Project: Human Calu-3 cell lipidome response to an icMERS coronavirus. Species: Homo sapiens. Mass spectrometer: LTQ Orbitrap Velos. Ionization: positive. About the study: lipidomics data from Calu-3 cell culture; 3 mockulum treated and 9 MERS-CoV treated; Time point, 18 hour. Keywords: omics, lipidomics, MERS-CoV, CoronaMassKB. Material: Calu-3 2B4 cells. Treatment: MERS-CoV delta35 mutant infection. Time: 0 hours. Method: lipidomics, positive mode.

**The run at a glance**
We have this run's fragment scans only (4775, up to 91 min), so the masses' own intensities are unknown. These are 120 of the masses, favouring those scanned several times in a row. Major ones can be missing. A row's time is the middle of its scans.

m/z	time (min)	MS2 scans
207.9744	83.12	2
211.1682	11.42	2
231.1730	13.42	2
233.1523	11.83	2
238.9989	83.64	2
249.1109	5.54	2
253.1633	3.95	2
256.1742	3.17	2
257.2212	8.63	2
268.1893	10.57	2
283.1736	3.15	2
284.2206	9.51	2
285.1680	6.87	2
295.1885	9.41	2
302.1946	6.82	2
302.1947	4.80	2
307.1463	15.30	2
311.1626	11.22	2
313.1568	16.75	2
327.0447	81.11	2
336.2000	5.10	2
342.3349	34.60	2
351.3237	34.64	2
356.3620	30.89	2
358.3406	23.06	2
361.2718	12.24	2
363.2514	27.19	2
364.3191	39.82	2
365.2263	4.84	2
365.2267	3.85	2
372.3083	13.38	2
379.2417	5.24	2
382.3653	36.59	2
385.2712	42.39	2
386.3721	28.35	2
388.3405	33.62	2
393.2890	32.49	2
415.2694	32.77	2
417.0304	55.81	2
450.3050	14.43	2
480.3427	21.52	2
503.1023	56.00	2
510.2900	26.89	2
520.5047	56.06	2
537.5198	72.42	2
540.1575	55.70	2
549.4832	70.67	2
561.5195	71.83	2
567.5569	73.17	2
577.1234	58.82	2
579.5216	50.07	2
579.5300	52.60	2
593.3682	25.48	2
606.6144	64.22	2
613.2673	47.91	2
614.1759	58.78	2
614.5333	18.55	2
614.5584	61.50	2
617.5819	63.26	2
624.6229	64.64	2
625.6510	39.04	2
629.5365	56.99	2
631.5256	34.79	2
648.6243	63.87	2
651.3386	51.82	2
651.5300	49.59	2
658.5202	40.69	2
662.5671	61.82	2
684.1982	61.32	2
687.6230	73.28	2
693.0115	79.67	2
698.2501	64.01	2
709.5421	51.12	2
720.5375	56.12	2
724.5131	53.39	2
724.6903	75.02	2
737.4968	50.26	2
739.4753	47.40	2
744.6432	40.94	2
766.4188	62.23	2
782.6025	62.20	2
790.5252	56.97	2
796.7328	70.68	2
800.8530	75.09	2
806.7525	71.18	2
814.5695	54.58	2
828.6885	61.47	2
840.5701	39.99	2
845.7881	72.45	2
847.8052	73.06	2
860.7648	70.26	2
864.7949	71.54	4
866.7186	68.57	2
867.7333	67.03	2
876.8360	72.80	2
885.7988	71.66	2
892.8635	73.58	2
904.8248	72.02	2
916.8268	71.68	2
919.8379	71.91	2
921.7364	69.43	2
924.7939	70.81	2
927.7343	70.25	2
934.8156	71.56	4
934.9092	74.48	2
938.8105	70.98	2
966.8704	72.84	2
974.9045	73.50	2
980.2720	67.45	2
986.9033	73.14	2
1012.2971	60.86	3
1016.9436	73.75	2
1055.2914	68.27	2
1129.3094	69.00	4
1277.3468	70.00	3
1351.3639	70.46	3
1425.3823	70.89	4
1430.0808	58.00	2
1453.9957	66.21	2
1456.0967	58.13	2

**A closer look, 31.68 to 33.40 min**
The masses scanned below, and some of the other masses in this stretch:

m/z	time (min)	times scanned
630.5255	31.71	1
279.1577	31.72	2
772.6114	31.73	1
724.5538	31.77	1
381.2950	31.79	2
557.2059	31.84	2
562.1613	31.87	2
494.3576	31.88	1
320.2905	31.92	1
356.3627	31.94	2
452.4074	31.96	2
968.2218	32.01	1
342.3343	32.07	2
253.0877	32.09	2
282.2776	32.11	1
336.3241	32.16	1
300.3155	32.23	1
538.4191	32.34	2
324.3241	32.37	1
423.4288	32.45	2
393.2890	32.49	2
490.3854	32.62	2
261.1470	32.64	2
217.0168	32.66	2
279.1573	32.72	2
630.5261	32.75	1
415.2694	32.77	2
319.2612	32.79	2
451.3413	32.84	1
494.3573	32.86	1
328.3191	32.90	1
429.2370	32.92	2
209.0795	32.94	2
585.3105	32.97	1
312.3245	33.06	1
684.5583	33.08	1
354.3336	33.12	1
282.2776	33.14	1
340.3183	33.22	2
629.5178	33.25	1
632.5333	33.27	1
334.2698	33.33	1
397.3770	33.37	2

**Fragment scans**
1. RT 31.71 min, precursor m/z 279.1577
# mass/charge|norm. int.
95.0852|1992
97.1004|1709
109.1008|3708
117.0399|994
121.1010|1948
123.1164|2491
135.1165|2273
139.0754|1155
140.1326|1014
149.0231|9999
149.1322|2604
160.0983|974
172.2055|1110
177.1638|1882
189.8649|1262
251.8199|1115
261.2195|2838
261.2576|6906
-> Fragments: 149.0231 C8H5O3+, 109.1008 C8H13+. Likely formula C16H22O4 ([M+H]+, ion C16H23O4+). (p = 0.82) Class: Benzene and substituted derivatives.

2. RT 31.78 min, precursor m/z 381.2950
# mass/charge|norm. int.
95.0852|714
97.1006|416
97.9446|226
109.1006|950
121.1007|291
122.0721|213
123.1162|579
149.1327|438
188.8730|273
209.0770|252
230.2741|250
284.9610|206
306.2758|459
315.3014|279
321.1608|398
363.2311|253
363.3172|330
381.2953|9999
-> Low-mass fragments fit 149.1327 C11H17+, 123.1162 C9H15+, 109.1006 C8H13+, 97.1006 C7H13+, 95.0852 C7H11+. No confident formula. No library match.

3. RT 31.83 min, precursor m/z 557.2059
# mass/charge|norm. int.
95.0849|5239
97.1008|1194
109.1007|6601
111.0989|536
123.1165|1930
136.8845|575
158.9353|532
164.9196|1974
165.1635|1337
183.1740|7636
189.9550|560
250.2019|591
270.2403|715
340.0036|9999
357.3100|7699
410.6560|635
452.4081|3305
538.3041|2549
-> Low-mass fragments fit 165.1635 C12H21+, 123.1165 C9H15+, 109.1007 C8H13+, 97.1008 C7H13+, 95.0849 C7H11+. No confident formula. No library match.

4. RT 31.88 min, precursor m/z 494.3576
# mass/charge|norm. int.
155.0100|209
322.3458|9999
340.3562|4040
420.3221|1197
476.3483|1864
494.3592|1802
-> Peaks explained: 476.3483 C25H51NO5P+, 420.3221 C22H47NO4P+, 340.3562 C22H46NO+, 322.3458 C22H44N+. Lipid LPE O-20:1 (C25H52NO6P, [M+H]+); chains and positions are not fixed. (p = 0.91)

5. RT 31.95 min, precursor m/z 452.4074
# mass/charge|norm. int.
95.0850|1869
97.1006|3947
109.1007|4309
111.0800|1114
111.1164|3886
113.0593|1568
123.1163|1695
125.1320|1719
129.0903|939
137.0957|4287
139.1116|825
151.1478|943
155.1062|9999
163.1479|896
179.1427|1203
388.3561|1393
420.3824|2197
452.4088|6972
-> Peaks explained: 155.1062 C9H15O2+, 137.0957 C9H13O+, 109.1007 C8H13+. Tentative composition C28H54NO3+. (p = 0.90)

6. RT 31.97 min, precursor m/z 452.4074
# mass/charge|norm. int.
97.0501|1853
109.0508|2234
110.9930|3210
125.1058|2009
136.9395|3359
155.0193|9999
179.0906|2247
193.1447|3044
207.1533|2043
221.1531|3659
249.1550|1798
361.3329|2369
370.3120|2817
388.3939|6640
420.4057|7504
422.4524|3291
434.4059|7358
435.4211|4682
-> Precursor loses CH2O2 + H2O to 388.3939. Tentative composition C28H54NO3+. This scan alone may not settle the call. Some main peaks are unassigned, so the spectrum may be mixed.

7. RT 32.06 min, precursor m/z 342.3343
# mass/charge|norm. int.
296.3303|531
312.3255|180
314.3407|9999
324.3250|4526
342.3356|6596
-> Precursor loses H2O to 324.3250, CO to 314.3407. Assigned product ions: 324.3250 C21H42NO+, 314.3407 C20H44NO+, 296.3303 C20H42N+. Likely formula C21H43NO2 ([M+H]+, ion C21H44NO2+). (p = 0.89)

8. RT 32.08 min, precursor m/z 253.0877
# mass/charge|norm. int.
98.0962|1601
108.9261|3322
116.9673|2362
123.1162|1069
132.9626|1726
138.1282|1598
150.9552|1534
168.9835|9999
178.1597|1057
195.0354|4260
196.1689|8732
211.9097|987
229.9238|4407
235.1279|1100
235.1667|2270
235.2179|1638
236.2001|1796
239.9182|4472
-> Low-mass fragments fit 123.1162 C9H15+. No confident formula. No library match.

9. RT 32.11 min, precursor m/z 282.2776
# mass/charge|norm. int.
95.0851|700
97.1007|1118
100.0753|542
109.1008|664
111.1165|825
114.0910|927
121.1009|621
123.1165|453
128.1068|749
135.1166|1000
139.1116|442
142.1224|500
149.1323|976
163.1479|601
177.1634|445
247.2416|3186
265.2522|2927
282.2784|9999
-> Losses: H3N (ammonia) to 265.2522. [M+H]+ of FA 18:1 amide, C18H35NO; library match, given at the level the spectrum supports. (fatty acid amide)

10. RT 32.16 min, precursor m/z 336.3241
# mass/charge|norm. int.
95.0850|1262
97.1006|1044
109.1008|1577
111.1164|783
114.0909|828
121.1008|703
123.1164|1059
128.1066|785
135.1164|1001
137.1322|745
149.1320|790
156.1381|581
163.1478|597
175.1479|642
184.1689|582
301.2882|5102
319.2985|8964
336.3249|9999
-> Composition C22H42NO+; not identified further. (p = 0.99)

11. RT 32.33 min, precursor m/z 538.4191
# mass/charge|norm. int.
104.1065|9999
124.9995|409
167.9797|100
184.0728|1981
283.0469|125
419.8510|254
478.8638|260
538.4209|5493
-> Fragment formulas: 184.0728 C5H15NO4P+, 104.1065 C5H14NO+. Composition C28H61NO6P+; not identified further. (p = 1.00)

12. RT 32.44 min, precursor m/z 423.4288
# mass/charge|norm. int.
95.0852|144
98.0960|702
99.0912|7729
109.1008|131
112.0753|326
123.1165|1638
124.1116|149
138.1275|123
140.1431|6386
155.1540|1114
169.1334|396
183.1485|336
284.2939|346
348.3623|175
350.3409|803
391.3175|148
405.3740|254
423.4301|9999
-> Fragment formulas: 350.3409 C23H44NO+, 155.1540 C9H19N2+, 140.1431 C9H18N+, 123.1165 C9H15+, 99.0912 C5H11N2+, 98.0960 C6H12N+. [M+H]+ of C27H54N2O; a weak lead is N-(2,2,6,6-tetramethylpiperidin-4-yl)octadecanamide, CCCCCCCCCCCCCCCCCC(=O)NC1CC(C)(C)NC(C)(C)C1 or something close to it. (p = 0.65)

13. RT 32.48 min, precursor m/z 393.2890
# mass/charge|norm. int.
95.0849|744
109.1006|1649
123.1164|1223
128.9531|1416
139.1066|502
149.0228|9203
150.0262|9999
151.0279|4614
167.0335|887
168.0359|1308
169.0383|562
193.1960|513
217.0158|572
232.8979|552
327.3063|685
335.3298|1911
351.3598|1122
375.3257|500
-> Low-mass fragments fit 123.1164 C9H15+, 109.1006 C8H13+, 95.0849 C7H11+. No confident formula. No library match.

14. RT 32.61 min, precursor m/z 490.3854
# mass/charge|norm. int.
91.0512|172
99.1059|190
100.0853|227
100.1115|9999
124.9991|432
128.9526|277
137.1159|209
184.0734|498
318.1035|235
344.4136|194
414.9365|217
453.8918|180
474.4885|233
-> Tentative composition C30H52NO4+. This scan alone may not settle the call. (p = 0.89)

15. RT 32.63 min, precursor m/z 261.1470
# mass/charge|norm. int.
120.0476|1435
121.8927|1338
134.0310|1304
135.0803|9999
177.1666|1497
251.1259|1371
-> Tentative composition C16H21O3+. (p = 0.79).
Structure candidates for C16H20O3 [M+H]+, most likely first:
- COc1ccc(CC2(C)C(=O)CCCC2=O)cc1C (10%)
- other (90%)

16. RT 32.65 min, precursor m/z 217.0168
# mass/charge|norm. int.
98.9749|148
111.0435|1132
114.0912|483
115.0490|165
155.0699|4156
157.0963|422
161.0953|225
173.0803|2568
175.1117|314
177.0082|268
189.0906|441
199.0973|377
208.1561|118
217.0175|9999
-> No confident formula. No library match.

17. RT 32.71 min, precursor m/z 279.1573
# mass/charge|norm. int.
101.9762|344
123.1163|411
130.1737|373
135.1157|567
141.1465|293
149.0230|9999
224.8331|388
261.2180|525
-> Likely formula C16H22O4 ([M+H]+, ion C16H23O4+). (p = 0.97) Class: Benzene and substituted derivatives.

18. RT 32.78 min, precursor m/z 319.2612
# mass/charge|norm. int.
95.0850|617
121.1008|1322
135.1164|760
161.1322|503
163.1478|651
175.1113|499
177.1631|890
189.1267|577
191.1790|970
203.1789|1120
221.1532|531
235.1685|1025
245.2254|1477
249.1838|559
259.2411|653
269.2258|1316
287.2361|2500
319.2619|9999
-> Peaks explained: 287.2361 C20H31O+, 269.2258 C20H29+, 245.2254 C18H29+, 235.1685 C15H23O2+, 203.1789 C15H23+, 121.1008 C9H13+. Lipid FA 20:4 methyl ester (C21H34O2, [M+H]+), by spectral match. Belongs to fatty acid ester.

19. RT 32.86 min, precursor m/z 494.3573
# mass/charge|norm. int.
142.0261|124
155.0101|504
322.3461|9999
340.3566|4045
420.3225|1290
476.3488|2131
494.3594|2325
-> Assigned product ions: 340.3566 C22H46NO+, 322.3461 C22H44N+. Lipid LPE O-20:1 (C25H52NO6P, [M+H]+); chains and positions are not fixed. (p = 0.91)

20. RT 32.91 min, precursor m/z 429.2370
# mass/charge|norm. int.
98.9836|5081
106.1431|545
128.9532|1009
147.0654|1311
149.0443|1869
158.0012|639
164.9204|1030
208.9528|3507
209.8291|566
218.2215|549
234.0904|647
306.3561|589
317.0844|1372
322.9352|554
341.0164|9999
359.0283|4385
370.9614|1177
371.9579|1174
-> Reads as siloxane background ion. (p = 0.95)

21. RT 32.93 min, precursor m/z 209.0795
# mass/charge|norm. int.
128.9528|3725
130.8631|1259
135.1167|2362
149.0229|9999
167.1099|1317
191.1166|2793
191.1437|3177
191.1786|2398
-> Tentative composition C11H13O4+.

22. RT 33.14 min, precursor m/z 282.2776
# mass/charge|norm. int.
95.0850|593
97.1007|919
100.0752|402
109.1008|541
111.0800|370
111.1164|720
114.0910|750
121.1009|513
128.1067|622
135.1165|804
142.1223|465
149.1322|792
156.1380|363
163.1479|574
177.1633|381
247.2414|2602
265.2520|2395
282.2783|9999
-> [M+H]+ of FA 18:1 amide, C18H35NO; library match, given at the level the spectrum supports. Class: fatty acid amide.

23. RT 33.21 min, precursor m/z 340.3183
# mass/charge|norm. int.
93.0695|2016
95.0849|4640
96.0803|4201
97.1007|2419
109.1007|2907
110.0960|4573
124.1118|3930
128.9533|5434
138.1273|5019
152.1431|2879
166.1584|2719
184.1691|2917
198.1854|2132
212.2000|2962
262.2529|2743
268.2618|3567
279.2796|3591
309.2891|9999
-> Low-mass fragments fit 138.1273 C9H16N+, 124.1118 C8H14N+, 110.0960 C7H12N+, 96.0803 C6H10N+, 95.0849 C7H11+. No confident formula. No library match.

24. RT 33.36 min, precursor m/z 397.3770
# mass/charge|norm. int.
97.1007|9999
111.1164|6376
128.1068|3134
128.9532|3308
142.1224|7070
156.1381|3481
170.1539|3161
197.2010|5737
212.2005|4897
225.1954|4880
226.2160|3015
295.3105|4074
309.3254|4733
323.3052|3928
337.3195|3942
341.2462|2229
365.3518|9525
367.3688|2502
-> Precursor loses CH2O to 367.3688, CH4O to 365.3518. Tentative formulas, best first: C24H49N2O2+, score 0.53. Top candidate: [M+H]+ of C24H48N2O2. Assuming C24H49N2O2+: peaks explained: 365.3518 C23H45N2O+, 97.1007 C7H13+. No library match.

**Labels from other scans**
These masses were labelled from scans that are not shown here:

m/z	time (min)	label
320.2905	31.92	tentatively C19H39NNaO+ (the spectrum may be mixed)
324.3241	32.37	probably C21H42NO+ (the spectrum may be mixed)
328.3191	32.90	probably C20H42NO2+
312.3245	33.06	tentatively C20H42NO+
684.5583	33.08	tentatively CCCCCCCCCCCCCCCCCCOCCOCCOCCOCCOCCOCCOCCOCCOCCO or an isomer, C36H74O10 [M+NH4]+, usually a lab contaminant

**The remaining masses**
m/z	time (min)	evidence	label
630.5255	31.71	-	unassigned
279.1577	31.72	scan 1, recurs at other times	probably C16H22O4 [M+H]+ (perhaps background, or a peak's tail)
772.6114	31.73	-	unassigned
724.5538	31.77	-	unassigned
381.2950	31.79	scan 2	unassigned
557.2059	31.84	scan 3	unassigned
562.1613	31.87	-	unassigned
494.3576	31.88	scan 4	LPE O-20:1, C25H52NO6P [M+H]+
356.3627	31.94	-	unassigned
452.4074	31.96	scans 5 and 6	tentatively C28H54NO3+
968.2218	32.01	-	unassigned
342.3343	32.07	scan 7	probably C21H43NO2 [M+H]+
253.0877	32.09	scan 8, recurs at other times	unassigned (perhaps background, or a peak's tail)
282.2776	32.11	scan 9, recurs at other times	putatively FA 18:1 amide, C18H35NO [M+H]+, usually a lab contaminant (perhaps background, or a peak's tail)
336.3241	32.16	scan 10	C22H42NO+
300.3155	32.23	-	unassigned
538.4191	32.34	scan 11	C28H61NO6P+
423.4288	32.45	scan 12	tentatively N-(2,2,6,6-tetramethylpiperidin-4-yl)octadecanamide or an isomer, C27H54N2O [M+H]+, usually a lab contaminant
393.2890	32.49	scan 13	unassigned
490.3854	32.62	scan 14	tentatively C30H52NO4+
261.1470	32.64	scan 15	tentatively C16H21O3+
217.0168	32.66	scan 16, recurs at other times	unassigned (perhaps background, or a peak's tail)
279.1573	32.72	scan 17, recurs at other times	probably C16H22O4 [M+H]+ (perhaps background, or a peak's tail)
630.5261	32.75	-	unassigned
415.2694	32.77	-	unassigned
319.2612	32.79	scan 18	putatively FA 20:4 methyl ester, C21H34O2 [M+H]+
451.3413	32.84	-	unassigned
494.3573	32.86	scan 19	LPE O-20:1, C25H52NO6P [M+H]+
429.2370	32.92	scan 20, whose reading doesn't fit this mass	unassigned
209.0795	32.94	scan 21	tentatively C11H13O4+
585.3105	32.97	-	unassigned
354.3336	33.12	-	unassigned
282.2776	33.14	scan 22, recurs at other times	putatively FA 18:1 amide, C18H35NO [M+H]+, usually a lab contaminant (perhaps background, or a peak's tail)
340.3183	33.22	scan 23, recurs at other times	unassigned (perhaps background, or a peak's tail)
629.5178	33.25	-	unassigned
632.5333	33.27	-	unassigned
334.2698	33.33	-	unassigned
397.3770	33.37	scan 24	unassigned